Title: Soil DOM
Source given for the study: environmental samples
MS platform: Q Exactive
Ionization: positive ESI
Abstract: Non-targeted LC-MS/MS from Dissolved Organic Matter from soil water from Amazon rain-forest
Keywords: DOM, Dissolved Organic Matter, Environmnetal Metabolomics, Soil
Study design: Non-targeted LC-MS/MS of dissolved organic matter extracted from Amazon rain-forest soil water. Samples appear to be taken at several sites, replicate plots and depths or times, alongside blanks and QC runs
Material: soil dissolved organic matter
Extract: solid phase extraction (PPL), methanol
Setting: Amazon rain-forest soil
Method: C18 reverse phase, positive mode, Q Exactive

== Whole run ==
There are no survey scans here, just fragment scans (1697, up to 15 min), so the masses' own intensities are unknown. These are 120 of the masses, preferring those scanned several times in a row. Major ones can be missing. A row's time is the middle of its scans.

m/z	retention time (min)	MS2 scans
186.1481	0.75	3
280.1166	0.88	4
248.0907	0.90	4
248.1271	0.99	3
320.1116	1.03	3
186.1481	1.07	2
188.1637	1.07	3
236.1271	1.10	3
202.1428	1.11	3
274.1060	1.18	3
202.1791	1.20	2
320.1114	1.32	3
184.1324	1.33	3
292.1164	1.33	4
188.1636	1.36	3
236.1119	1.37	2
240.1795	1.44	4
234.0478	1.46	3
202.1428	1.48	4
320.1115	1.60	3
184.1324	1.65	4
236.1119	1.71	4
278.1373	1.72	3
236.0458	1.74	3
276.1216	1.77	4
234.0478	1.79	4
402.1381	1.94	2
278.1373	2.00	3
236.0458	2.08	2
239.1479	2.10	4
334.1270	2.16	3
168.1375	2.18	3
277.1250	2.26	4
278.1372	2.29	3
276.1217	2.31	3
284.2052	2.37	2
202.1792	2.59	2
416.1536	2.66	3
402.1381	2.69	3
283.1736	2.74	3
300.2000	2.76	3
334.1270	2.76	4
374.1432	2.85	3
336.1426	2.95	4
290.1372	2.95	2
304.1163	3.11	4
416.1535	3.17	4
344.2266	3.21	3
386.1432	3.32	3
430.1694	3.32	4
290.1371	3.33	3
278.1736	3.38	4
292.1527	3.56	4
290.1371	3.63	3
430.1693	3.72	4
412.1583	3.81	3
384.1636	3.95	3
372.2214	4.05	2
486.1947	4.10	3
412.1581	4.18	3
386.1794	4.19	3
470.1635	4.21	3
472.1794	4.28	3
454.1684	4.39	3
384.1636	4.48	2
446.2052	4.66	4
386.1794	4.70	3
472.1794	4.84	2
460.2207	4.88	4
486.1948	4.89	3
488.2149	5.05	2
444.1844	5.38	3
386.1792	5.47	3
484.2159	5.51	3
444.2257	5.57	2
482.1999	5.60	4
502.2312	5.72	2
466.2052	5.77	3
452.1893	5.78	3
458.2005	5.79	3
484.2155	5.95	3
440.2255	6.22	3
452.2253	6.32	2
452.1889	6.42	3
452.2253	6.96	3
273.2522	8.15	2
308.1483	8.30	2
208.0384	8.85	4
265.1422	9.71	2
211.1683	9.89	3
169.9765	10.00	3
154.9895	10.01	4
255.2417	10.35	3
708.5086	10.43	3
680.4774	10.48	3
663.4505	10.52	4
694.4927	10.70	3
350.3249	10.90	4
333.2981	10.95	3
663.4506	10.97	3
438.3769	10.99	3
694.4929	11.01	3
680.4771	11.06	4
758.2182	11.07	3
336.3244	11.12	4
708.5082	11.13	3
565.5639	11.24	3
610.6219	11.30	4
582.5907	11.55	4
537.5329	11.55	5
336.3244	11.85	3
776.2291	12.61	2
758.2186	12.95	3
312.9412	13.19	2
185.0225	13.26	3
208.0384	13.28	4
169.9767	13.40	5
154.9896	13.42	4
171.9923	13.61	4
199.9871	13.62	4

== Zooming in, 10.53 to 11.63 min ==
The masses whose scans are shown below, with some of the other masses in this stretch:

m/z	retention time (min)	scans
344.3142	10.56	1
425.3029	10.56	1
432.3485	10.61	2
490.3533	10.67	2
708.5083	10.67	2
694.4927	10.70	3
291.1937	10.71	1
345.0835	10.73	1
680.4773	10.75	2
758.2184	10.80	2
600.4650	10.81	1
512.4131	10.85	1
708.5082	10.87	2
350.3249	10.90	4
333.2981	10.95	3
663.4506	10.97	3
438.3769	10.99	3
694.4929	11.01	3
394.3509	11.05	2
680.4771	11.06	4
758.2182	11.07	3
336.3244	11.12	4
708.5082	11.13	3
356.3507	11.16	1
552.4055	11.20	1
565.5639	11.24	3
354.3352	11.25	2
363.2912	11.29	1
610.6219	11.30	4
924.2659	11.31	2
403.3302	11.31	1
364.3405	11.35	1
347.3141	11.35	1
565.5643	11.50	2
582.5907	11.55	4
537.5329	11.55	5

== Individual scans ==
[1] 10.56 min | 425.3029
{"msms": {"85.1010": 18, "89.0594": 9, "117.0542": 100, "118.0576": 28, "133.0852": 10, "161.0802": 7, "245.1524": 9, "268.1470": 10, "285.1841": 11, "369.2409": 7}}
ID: Tentative composition C28H41O3+. This scan alone may not settle the call. Confidence 0.71.
Peaks: m/z 85.1010 C6H13+; m/z 117.0542 C5H9O3+; m/z 245.1524 C16H21O2+; m/z 285.1841 C19H25O2+; m/z 369.2409 C24H33O3+

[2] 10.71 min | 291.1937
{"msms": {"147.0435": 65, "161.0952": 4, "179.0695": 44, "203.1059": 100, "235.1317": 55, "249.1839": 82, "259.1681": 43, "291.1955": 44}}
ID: Tentatively COC(=O)C=Cc1cc(C(C)(C)C)c(O)c(C(C)(C)C)c1 (C18H26O3, [M+H]+). Confidence 0.57.
Peaks: m/z 147.0435 C9H7O2+; m/z 161.0952 C11H13O+; m/z 179.0695 C10H11O3+; m/z 203.1059 C13H15O2+; m/z 235.1317 C14H19O3+; m/z 249.1839 C16H25O2+; m/z 259.1681 C17H23O2+; m/z 291.1955 C18H27O3+ precursor
Ranked candidates for C18H26O3 [M+H]+: COC(=O)C=Cc1cc(C(C)(C)C)c(O)c(C(C)(C)C)c1 (0.57); COC(=O)C=Cc1cc(C(C)(C)C)cc(C(C)(C)C)c1O (0.09); not listed (0.34)

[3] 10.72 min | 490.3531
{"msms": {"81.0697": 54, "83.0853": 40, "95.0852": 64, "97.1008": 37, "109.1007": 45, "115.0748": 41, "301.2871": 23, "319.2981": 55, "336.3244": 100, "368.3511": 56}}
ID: Ranked ion formulas (unconfirmed): C26H52NO5S+ 0.30. Small ions: 115.0748 C6H11O2+, 109.1007 C8H13+, 97.1008 C7H13+, 95.0852 C7H11+, 83.0853 C6H11+, 81.0697 C6H9+.

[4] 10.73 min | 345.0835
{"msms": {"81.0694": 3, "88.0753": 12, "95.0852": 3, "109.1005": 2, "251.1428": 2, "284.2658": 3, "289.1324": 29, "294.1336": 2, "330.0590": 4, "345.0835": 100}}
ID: Small ions: 109.1005 C8H13+, 95.0852 C7H11+, 88.0753 C4H10NO+, 81.0694 C6H9+.

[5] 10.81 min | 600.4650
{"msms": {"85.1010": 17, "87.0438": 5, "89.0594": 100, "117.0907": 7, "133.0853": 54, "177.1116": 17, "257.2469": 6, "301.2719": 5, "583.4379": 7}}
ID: [M+NH4]+ of C30H62O10; a weak lead is CCCCCCCCCCOCC(C)OCC(C)OCCOCCOCCOCCOCCOCCOCCO or something close to it. Confidence 0.50.
Peaks: m/z 85.1010 C6H13+; m/z 87.0438 C4H7O2+; m/z 89.0594 C4H9O2+; m/z 117.0907 C6H13O2+; m/z 133.0853 C6H13O3+; m/z 177.1116 C8H17O4+; m/z 257.2469 C16H33O2+; m/z 301.2719 C18H37O3+; m/z 583.4379 C30H63O10+

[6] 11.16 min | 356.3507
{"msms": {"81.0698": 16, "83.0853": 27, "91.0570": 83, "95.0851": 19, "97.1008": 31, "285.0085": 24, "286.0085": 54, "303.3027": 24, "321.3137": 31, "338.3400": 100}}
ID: C22H46NO2+; most likely C22H45NO2 as [M+H]+. No structure assigned. Confidence 0.79.
Peaks: m/z 81.0698 C6H9+; m/z 83.0853 C6H11+; m/z 95.0851 C7H11+; m/z 97.1008 C7H13+; m/z 303.3027 C22H39+; m/z 321.3137 C22H41O+; m/z 338.3400 C22H44NO+

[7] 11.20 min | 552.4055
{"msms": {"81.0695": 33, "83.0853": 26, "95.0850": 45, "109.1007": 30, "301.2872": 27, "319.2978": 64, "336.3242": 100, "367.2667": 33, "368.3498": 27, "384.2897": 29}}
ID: Ranked ion formulas (unconfirmed): C32H58NO4S+ 0.31. Small ions: 109.1007 C8H13+, 95.0850 C7H11+, 83.0853 C6H11+, 81.0695 C6H9+.

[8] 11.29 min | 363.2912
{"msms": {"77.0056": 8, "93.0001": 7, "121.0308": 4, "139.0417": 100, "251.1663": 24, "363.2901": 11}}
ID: Formula C20H42O3S ([M+H]+), rings plus double bonds: 0. No structure assigned.
Peaks: m/z 77.0056 C2H5OS+; m/z 93.0001 C2H5O2S+; m/z 121.0308 C4H9O2S+; m/z 139.0417 C4H11O3S+; m/z 251.1663 C12H27O3S+; m/z 363.2901 C20H43O3S+ precursor

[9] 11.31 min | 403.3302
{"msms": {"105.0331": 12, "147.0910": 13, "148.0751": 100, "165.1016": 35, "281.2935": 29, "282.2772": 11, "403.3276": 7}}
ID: C25H43N2O2+; most likely C25H42N2O2 as [M+H]+. No structure assigned. Confidence 0.99.
Peaks: m/z 105.0331 C7H5O+; m/z 147.0910 C9H11N2+; m/z 148.0751 C9H10NO+; m/z 165.1016 C9H13N2O+; m/z 281.2935 C18H37N2+; m/z 282.2772 C18H36NO+; m/z 403.3276 C25H43N2O2+ precursor

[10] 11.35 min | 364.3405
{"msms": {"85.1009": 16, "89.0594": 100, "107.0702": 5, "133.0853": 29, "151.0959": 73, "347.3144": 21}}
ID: [M+NH4]+ of C20H42O4; a weak lead is 2-[2-(2-tetradecoxyethoxy)ethoxy]ethanol, CCCCCCCCCCCCCCOCCOCCOCCO or something close to it. Confidence 0.61. Likely class: Organooxygen compounds.
Peaks: m/z 85.1009 C6H13+; m/z 107.0702 C4H11O3+; m/z 151.0959 C6H15O4+; m/z 347.3144 C20H43O4+

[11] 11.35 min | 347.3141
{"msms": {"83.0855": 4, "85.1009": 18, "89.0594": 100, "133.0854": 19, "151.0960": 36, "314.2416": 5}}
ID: Elutes with scan 10, and together they fit one molecule, C20H42O4, as [M+NH4]+ there and [M+H]+ here. The ion is then C20H43O4+.
Peaks: m/z 83.0855 C6H11+; m/z 85.1009 C6H13+; m/z 151.0960 C6H15O4+

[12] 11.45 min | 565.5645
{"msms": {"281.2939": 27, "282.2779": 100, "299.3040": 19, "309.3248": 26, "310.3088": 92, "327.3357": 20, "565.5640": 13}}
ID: Composition C36H73N2O2+; not identified further. Confidence 1.00.
Peaks: m/z 281.2939 C18H37N2+; m/z 282.2779 C18H36NO+; m/z 299.3040 C18H39N2O+; m/z 309.3248 C20H41N2+; m/z 310.3088 C20H40NO+; m/z 327.3357 C20H43N2O+; m/z 565.5640 C36H73N2O2+ precursor

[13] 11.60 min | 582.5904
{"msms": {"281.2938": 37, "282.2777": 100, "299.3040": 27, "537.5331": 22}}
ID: [M+NH4]+ of C36H72N2O2; a weak lead is N-[2-(hexadecanoylamino)ethyl]octadecanamide, CCCCCCCCCCCCCCCCCC(=O)NCCNC(=O)CCCCCCCCCCCCCCC or something close to it. Confidence 0.65.
Peaks: m/z 281.2938 C18H37N2+; m/z 282.2777 C18H36NO+; m/z 299.3040 C18H39N2O+; m/z 537.5331 C34H69N2O2+

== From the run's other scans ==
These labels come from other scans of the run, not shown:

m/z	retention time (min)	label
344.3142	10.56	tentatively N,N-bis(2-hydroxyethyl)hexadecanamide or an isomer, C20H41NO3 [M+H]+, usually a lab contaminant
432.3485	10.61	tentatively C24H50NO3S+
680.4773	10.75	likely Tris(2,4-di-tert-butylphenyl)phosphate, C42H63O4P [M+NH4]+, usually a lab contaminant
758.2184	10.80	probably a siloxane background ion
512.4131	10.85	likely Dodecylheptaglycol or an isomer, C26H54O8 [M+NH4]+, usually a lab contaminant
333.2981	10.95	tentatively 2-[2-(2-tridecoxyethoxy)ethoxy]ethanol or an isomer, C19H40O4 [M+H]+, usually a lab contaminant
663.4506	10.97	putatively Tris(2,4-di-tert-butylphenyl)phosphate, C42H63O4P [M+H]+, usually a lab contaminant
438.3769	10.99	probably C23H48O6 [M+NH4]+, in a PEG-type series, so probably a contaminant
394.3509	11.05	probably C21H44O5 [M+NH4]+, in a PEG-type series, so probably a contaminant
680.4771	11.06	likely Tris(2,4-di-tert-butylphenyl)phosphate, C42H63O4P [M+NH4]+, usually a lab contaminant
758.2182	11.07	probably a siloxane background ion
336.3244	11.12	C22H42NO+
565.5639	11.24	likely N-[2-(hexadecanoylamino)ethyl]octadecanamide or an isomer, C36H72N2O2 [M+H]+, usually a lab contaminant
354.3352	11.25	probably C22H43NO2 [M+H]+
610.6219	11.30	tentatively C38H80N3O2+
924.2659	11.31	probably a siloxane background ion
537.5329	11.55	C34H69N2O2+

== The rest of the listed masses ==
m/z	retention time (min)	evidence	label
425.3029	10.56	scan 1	tentatively C28H41O3+
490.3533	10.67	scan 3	no label
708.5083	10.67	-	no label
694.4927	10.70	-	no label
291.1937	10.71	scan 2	tentatively COC(=O)C=Cc1cc(C(C)(C)C)c(O)c(C(C)(C)C)c1, C18H26O3 [M+H]+, usually a lab contaminant
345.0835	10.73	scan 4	no label
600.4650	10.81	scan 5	tentatively CCCCCCCCCCOCC(C)OCC(C)OCCOCCOCCOCCOCCOCCOCCO or an isomer, C30H62O10 [M+NH4]+, usually a lab contaminant
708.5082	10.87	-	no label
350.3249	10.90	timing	probably [M+NH4]+ of the molecule that gives 333.2981 (tentatively 2-[2-(2-tridecoxyethoxy)ethoxy]ethanol or an isomer), usually a lab contaminant
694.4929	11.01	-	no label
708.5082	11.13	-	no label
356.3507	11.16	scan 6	probably C22H45NO2 [M+H]+
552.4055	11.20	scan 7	no label
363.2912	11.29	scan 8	probably C20H42O3S [M+H]+
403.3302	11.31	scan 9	probably C25H42N2O2 [M+H]+
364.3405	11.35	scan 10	tentatively 2-[2-(2-tetradecoxyethoxy)ethoxy]ethanol or an isomer, C20H42O4 [M+NH4]+, usually a lab contaminant
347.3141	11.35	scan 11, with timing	probably [M+H]+ of the molecule that gives 364.3405 (tentatively 2-[2-(2-tetradecoxyethoxy)ethoxy]ethanol or an isomer), usually a lab contaminant
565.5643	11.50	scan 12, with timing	probably [M+H]+ of the molecule that gives 582.5907 (tentatively N-[2-(hexadecanoylamino)ethyl]octadecanamide or an isomer), usually a lab contaminant
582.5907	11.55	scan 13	tentatively N-[2-(hexadecanoylamino)ethyl]octadecanamide or an isomer, C36H72N2O2 [M+NH4]+, usually a lab contaminant

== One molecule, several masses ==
- At 10.95 min, 2 masses probably come from one molecule, tentatively 2-[2-(2-tridecoxyethoxy)ethoxy]ethanol or an isomer (C19H40O4), usually a lab contaminant: 333.2981 [M+H]+ and 350.3249 [M+NH4]+.
- At 11.35 min, 2 masses probably come from one molecule, tentatively 2-[2-(2-tetradecoxyethoxy)ethoxy]ethanol or an isomer (C20H42O4), usually a lab contaminant: 364.3405 [M+NH4]+ and 347.3141 [M+H]+.
- At 11.55 min, 2 masses probably come from one molecule, tentatively N-[2-(hexadecanoylamino)ethyl]octadecanamide or an isomer (C36H72N2O2), usually a lab contaminant: 582.5907 [M+NH4]+ and 565.5643 [M+H]+.